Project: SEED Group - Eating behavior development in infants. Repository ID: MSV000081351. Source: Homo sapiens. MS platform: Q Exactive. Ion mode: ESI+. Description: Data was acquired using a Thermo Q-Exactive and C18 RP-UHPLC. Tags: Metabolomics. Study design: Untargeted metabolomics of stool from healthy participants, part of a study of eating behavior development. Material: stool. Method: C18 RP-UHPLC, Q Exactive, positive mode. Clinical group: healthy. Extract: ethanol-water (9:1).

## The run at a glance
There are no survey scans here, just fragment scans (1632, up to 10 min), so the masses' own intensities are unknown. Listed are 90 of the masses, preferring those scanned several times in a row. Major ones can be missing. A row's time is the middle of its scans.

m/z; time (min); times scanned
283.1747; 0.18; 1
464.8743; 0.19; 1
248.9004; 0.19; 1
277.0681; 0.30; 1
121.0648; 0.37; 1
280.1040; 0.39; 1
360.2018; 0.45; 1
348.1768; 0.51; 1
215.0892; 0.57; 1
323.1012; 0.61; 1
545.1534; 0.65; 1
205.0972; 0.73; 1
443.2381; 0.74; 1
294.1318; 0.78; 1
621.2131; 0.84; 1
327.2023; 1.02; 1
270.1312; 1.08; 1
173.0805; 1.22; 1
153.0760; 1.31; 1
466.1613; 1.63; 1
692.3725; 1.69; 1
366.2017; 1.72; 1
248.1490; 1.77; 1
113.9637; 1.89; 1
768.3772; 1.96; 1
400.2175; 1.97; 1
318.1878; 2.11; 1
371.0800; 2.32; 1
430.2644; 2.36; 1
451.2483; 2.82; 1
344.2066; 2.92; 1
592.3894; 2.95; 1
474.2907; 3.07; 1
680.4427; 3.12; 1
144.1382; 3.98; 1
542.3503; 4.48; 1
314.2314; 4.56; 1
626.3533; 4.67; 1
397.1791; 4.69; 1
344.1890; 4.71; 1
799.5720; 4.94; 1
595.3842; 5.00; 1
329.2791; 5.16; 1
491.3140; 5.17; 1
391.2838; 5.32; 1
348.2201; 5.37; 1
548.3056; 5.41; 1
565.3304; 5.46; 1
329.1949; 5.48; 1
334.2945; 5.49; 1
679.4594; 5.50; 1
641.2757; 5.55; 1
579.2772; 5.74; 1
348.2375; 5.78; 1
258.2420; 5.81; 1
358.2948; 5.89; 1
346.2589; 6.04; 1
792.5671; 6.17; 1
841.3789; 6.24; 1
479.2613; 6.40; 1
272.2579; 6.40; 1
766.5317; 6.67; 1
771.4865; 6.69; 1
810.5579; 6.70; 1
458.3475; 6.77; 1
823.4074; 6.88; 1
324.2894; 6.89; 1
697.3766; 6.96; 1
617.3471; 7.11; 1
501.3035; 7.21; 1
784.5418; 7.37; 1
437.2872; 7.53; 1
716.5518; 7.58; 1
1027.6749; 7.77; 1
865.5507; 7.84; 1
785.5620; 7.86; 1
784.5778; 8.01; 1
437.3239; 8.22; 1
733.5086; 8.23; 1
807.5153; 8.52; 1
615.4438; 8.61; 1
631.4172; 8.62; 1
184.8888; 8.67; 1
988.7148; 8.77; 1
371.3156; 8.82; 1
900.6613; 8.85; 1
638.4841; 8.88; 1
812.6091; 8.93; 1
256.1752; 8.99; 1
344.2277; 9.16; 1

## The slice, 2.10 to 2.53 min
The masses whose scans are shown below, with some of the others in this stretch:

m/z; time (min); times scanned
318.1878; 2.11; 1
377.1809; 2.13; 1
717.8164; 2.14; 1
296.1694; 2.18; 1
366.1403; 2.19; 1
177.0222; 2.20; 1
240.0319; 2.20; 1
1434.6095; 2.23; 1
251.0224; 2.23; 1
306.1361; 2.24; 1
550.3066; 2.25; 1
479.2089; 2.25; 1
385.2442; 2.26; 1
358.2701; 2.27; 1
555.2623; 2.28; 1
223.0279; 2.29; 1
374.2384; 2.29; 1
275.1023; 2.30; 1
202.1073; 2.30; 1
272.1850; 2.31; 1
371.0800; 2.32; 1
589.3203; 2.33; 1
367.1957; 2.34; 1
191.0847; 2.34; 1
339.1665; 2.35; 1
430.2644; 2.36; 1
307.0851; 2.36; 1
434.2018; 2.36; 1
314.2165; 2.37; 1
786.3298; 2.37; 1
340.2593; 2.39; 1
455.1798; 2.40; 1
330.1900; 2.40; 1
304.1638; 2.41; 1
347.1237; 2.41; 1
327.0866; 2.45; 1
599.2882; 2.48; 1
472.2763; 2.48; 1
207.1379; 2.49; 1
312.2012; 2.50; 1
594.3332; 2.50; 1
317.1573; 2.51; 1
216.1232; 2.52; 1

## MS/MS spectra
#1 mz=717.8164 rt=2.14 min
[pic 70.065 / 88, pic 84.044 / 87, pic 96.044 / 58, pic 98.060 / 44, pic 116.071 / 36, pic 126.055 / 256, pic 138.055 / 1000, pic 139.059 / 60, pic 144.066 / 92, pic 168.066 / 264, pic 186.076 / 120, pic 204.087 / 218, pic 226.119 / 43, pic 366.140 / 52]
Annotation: Low-mass fragments fit 168.066 C8H10NO3+, 144.066 C6H10NO3+, 138.055 C7H8NO2+, 126.055 C6H8NO2+, 70.065 C4H8N+.

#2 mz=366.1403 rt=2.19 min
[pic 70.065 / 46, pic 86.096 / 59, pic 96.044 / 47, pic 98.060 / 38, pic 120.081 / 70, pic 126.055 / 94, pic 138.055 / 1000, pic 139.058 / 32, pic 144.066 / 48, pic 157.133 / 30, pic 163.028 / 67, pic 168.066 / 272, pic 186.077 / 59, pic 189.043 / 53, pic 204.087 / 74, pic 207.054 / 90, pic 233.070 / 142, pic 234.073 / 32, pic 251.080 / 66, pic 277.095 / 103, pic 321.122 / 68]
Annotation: [M+H-H2O]+ of C14H25NO11: Gal.beta.1-4GlcNAc, CC(=O)NC1C(O)OC(CO)C(OC2OC(CO)C(O)C(O)C2O)C1O, or an isomer much like it.
Possible structures for C14H25NO11 [M+H-H2O]+ (probability): Gal.beta.1-4GlcNAc, CC(=O)NC1C(O)OC(CO)C(OC2OC(CO)C(O)C(O)C2O)C1O, p=0.31; Glycan Lacto-N-biose, CC(=O)NC1C(O)OC(CO)C(O)C1OC1OC(CO)C(O)C(O)C1O, p=0.06; something else, p=0.63

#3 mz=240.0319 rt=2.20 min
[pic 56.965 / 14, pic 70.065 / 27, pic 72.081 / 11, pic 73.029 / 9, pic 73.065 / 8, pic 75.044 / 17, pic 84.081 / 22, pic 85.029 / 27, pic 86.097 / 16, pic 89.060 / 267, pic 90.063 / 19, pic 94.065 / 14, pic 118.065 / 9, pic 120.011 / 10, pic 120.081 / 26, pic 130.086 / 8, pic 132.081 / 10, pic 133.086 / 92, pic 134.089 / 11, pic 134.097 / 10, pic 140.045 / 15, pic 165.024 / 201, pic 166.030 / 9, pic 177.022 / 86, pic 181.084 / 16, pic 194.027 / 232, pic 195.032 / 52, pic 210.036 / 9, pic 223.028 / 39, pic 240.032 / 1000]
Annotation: Losses from the precursor: CH2O2 to 194.027. Likely formula C10H9NO4S ([M+H]+, ion C10H10NO4S+).

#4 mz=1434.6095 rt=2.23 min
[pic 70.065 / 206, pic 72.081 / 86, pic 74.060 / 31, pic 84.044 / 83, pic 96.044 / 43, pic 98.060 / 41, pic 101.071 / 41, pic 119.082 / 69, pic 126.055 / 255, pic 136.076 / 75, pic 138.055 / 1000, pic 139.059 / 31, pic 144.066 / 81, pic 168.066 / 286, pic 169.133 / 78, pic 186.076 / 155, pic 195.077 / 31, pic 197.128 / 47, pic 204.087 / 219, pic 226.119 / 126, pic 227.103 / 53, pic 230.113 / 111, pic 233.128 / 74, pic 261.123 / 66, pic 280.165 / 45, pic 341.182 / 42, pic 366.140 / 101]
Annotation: Low-mass fragments fit 168.066 C8H10NO3+, 138.055 C7H8NO2+, 126.055 C6H8NO2+, 72.081 C4H10N+, 70.065 C4H8N+. Often a marker: 70.065 (proline immonium); isomers are possible.

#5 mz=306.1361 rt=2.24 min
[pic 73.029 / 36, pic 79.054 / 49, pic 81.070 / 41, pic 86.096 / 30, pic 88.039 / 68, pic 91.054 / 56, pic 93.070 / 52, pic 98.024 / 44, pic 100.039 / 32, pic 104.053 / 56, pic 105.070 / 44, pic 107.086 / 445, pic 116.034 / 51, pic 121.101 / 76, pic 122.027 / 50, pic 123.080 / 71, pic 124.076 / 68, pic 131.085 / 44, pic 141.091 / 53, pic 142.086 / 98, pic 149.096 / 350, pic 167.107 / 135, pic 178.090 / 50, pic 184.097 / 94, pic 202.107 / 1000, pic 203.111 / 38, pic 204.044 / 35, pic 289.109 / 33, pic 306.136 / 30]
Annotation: Ion formula probably C13H24NO5S+.

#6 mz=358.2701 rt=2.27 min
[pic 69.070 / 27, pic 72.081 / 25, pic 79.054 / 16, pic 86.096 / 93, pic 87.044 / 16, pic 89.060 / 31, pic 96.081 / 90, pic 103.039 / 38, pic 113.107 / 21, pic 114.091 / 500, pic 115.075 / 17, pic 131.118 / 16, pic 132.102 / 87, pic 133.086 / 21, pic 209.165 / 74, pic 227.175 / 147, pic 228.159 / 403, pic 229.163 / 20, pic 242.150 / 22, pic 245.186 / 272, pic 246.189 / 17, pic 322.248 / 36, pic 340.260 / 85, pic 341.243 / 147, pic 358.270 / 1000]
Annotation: Losses from the precursor: NH3 to 341.243, H2O to 340.260. [M+H]+ of C18H35N3O4, probably 6-[6-(6-aminohexanoylamino)hexanoylamino]hexanoic acid, NCCCCCC(=O)NCCCCCC(=O)NCCCCCC(=O)O.
Possible structures for C18H35N3O4 [M+H]+ (probability): 6-[6-(6-aminohexanoylamino)hexanoylamino]hexanoic acid, NCCCCCC(=O)NCCCCCC(=O)NCCCCCC(=O)O, p=0.70; something else, p=0.30

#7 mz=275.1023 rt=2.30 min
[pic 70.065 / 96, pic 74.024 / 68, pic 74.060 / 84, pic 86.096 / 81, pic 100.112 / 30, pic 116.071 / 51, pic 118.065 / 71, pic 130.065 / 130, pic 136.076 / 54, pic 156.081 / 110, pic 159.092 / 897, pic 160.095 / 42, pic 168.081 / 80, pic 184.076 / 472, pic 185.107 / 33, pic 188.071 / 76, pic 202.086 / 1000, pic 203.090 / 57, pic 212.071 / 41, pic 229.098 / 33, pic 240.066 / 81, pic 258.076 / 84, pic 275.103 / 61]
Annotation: Best formula C14H14N2O4 as [M+H]+; not identified further.

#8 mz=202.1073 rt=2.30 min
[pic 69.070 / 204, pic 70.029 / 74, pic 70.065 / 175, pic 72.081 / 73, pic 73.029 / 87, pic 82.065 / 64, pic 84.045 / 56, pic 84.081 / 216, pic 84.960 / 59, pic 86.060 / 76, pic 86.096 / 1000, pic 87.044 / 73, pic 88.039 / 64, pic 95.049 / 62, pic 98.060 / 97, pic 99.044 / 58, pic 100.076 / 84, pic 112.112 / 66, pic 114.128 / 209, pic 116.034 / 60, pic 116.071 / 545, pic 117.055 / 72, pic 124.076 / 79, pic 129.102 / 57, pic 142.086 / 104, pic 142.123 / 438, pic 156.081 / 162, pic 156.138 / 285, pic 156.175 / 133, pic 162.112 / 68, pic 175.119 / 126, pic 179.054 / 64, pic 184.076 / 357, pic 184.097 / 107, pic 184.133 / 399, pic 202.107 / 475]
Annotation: Losses from the precursor: H2O to 184.097, C2H4O2 to 142.086, C5H8O4 to 70.065. Low-mass fragments fit 142.123 C8H16NO+, 116.071 C5H10NO2+, 114.128 C7H16N+, 86.096 C5H12N+, 84.081 C5H10N+. Often a marker: 84.081 (lysine or pipecolate immonium); isomers are possible. Formula candidates: C9H16NO4+, score 0.78.

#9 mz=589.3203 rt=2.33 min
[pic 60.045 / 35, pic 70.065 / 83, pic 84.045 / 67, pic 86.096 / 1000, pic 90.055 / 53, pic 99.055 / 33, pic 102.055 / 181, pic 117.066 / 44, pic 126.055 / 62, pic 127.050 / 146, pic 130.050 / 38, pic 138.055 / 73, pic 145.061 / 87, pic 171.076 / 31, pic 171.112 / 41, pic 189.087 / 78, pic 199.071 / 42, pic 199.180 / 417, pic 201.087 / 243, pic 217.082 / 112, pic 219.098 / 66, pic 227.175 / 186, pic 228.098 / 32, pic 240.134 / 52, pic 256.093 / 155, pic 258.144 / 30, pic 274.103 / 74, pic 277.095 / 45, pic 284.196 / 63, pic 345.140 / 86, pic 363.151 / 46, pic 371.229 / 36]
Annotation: Low-mass fragments fit 145.061 C5H9N2O3+, 127.050 C5H7N2O2+, 102.055 C4H8NO2+, 86.096 C5H12N+, 70.065 C4H8N+. Often a marker: 86.096 (leucine or isoleucine immonium); isomers are possible.

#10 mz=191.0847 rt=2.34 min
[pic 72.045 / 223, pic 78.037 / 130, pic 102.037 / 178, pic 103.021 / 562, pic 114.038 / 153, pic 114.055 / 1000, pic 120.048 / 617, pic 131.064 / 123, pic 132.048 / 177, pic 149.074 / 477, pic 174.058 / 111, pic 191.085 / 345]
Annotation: Likely formula C7H14N2O2S ([M+H]+, ion C7H15N2O2S+). Likely class: Carboxylic acids and derivatives.
Possible structures for C7H14N2O2S [M+H]+ (probability): S-[2-(3-aminopropanoylamino)ethyl] ethanethioate, CC(=O)SCCNC(=O)CCN, p=0.38; CC(=O)NCCC(=O)SCCN (in silico), p=0.04; something else, p=0.58

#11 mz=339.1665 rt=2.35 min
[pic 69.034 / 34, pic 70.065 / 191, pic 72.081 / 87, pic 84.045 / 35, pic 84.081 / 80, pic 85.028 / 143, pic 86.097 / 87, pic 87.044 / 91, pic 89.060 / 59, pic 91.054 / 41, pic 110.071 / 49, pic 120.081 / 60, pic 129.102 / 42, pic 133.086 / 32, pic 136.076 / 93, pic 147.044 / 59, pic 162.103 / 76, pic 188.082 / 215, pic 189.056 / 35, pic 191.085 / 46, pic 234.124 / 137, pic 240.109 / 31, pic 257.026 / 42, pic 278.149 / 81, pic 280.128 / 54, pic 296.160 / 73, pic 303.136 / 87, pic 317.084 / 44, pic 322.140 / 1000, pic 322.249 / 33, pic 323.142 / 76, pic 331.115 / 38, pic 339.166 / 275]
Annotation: Ion C15H23N4O5+; neutral C15H22N4O5, RDBE 7; structure open.

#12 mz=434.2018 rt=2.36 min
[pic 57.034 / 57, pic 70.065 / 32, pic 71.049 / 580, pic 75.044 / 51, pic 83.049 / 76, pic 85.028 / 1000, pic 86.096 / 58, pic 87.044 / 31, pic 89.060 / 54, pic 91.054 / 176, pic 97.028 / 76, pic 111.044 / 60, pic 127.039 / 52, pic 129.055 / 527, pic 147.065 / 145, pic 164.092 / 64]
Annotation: Composition C19H32NO10+; not identified further. Likely class: Organooxygen compounds.

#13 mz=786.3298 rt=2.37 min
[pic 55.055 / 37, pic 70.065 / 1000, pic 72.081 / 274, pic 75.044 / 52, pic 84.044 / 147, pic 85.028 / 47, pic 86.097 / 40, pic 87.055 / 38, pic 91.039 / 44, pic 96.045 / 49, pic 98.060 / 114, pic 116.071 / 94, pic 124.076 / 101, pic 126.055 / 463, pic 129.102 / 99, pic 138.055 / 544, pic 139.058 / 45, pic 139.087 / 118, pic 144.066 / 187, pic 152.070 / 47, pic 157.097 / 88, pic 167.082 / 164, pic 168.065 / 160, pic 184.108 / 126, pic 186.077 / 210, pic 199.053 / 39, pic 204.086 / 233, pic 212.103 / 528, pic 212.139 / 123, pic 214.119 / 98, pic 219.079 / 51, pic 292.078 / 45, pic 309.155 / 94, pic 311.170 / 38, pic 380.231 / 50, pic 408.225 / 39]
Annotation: Low-mass fragments fit 144.066 C6H10NO3+, 138.055 C7H8NO2+, 126.055 C6H8NO2+, 72.081 C4H10N+, 70.065 C4H8N+. Often a marker: 70.065 (proline immonium); isomers are possible.

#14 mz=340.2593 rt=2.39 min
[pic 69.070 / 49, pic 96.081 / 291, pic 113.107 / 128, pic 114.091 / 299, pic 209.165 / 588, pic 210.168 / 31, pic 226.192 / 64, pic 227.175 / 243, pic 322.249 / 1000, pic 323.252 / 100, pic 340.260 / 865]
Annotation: Losses from the precursor: H2O to 322.249. [M+H]+ of C18H33N3O3, probably O=C1CCCCCNC(=O)CCCCCNC(=O)CCCCCN1. Likely class: Lactams.
Possible structures for C18H33N3O3 [M+H]+ (probability): O=C1CCCCCNC(=O)CCCCCNC(=O)CCCCCN1, p=0.75; something else, p=0.25

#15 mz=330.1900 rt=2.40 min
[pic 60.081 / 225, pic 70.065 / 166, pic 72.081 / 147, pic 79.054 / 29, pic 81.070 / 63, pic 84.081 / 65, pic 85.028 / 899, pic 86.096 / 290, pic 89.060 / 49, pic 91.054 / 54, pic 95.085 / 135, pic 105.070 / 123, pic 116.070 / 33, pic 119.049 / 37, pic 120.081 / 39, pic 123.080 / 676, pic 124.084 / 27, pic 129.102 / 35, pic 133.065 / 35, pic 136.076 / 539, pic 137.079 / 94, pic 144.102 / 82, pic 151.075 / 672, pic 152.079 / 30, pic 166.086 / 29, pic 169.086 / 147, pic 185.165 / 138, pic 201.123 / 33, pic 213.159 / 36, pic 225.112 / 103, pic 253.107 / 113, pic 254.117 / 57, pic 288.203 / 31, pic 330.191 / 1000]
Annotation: CAR 9:2;O2, C16H27NO6, [M+H]+; acylcarnitine by its class-specific fragments.

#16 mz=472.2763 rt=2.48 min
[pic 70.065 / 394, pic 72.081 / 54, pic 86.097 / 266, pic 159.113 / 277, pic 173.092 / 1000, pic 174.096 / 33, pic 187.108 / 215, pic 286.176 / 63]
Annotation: Likely formula C21H37N5O7 ([M+H]+, ion C21H38N5O7+).

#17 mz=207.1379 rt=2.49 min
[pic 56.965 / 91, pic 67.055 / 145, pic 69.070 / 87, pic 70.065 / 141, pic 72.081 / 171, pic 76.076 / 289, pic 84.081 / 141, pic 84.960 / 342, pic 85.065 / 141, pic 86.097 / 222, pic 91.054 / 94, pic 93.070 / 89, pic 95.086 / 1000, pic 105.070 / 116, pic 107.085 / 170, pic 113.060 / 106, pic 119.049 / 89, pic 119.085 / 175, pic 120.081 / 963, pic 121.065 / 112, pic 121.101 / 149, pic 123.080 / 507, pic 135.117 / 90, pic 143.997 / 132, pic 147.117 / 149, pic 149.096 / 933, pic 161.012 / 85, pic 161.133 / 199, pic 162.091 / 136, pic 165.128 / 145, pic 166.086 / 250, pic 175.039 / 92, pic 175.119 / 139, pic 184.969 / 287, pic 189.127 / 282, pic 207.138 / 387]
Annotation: Losses from the precursor: H2O to 189.127, C2H2O to 165.128, CH2O2 to 161.133, C2H4O2 to 147.117. Low-mass fragments fit 161.133 C12H17+, 149.096 C10H13O+, 123.080 C8H11O+, 95.086 C7H11+, 86.097 C5H12N+. Often a marker: 86.097 (leucine or isoleucine immonium); isomers are possible.

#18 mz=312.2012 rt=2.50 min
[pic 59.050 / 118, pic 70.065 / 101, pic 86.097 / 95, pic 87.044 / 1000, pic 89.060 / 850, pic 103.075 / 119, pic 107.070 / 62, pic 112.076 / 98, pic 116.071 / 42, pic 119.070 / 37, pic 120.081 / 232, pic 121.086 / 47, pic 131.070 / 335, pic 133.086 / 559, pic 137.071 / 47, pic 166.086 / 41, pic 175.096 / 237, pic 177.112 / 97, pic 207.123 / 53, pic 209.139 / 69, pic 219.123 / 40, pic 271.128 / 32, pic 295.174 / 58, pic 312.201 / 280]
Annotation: Composition C13H30NO7+; not identified further.

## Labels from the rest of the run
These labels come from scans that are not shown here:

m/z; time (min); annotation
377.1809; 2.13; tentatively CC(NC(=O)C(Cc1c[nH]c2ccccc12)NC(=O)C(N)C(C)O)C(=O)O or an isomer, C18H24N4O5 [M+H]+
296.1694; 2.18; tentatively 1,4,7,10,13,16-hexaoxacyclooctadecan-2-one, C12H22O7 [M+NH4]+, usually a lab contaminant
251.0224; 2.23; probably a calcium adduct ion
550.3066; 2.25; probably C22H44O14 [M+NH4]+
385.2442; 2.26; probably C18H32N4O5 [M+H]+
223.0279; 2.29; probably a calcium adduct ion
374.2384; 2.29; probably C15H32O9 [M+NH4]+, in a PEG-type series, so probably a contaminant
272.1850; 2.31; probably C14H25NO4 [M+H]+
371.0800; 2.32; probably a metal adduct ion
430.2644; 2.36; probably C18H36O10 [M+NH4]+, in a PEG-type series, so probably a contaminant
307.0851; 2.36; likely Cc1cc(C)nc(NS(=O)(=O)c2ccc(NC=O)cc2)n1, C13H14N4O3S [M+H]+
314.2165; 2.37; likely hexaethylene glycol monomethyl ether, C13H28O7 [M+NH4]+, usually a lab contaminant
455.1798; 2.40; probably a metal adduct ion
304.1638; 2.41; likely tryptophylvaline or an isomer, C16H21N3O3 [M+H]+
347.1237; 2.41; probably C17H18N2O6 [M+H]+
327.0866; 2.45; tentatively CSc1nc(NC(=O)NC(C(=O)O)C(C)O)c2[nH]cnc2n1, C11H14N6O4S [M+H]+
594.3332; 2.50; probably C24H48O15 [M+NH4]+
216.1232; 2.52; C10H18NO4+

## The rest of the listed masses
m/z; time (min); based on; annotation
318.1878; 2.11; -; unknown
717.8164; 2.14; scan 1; unknown
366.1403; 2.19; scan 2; Gal.beta.1-4GlcNAc or an isomer, C14H25NO11 [M+H-H2O]+
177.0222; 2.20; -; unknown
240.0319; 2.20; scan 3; probably C10H9NO4S [M+H]+
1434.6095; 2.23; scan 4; unknown
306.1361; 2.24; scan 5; tentatively C13H24NO5S+
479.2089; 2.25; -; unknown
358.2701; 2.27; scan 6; likely 6-[6-(6-aminohexanoylamino)hexanoylamino]hexanoic acid, C18H35N3O4 [M+H]+, usually a lab contaminant
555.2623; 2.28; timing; probably [M+Na]+ of the molecule that gives 550.3066 (C22H44O14)
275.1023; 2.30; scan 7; probably C14H14N2O4 [M+H]+
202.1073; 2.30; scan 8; unknown
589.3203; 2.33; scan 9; unknown
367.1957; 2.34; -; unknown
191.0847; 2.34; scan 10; probably C7H14N2O2S [M+H]+
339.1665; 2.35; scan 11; C15H23N4O5+
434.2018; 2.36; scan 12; C19H32NO10+
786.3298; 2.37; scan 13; unknown
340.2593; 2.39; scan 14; likely O=C1CCCCCNC(=O)CCCCCNC(=O)CCCCCN1, C18H33N3O3 [M+H]+, usually a lab contaminant
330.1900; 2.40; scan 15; CAR 9:2;O2, C16H27NO6 [M+H]+
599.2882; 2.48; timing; probably [M+Na]+ of the molecule that gives 594.3332 (C24H48O15)
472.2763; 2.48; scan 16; probably C21H37N5O7 [M+H]+
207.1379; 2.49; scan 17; unknown
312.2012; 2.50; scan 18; C13H30NO7+
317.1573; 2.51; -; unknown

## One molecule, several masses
- At 2.25 min, 2 masses probably come from one molecule, C22H44O14: 550.3066 [M+NH4]+ and 555.2623 [M+Na]+.
- At 2.50 min, 2 masses probably come from one molecule, C24H48O15: 594.3332 [M+NH4]+ and 599.2882 [M+Na]+.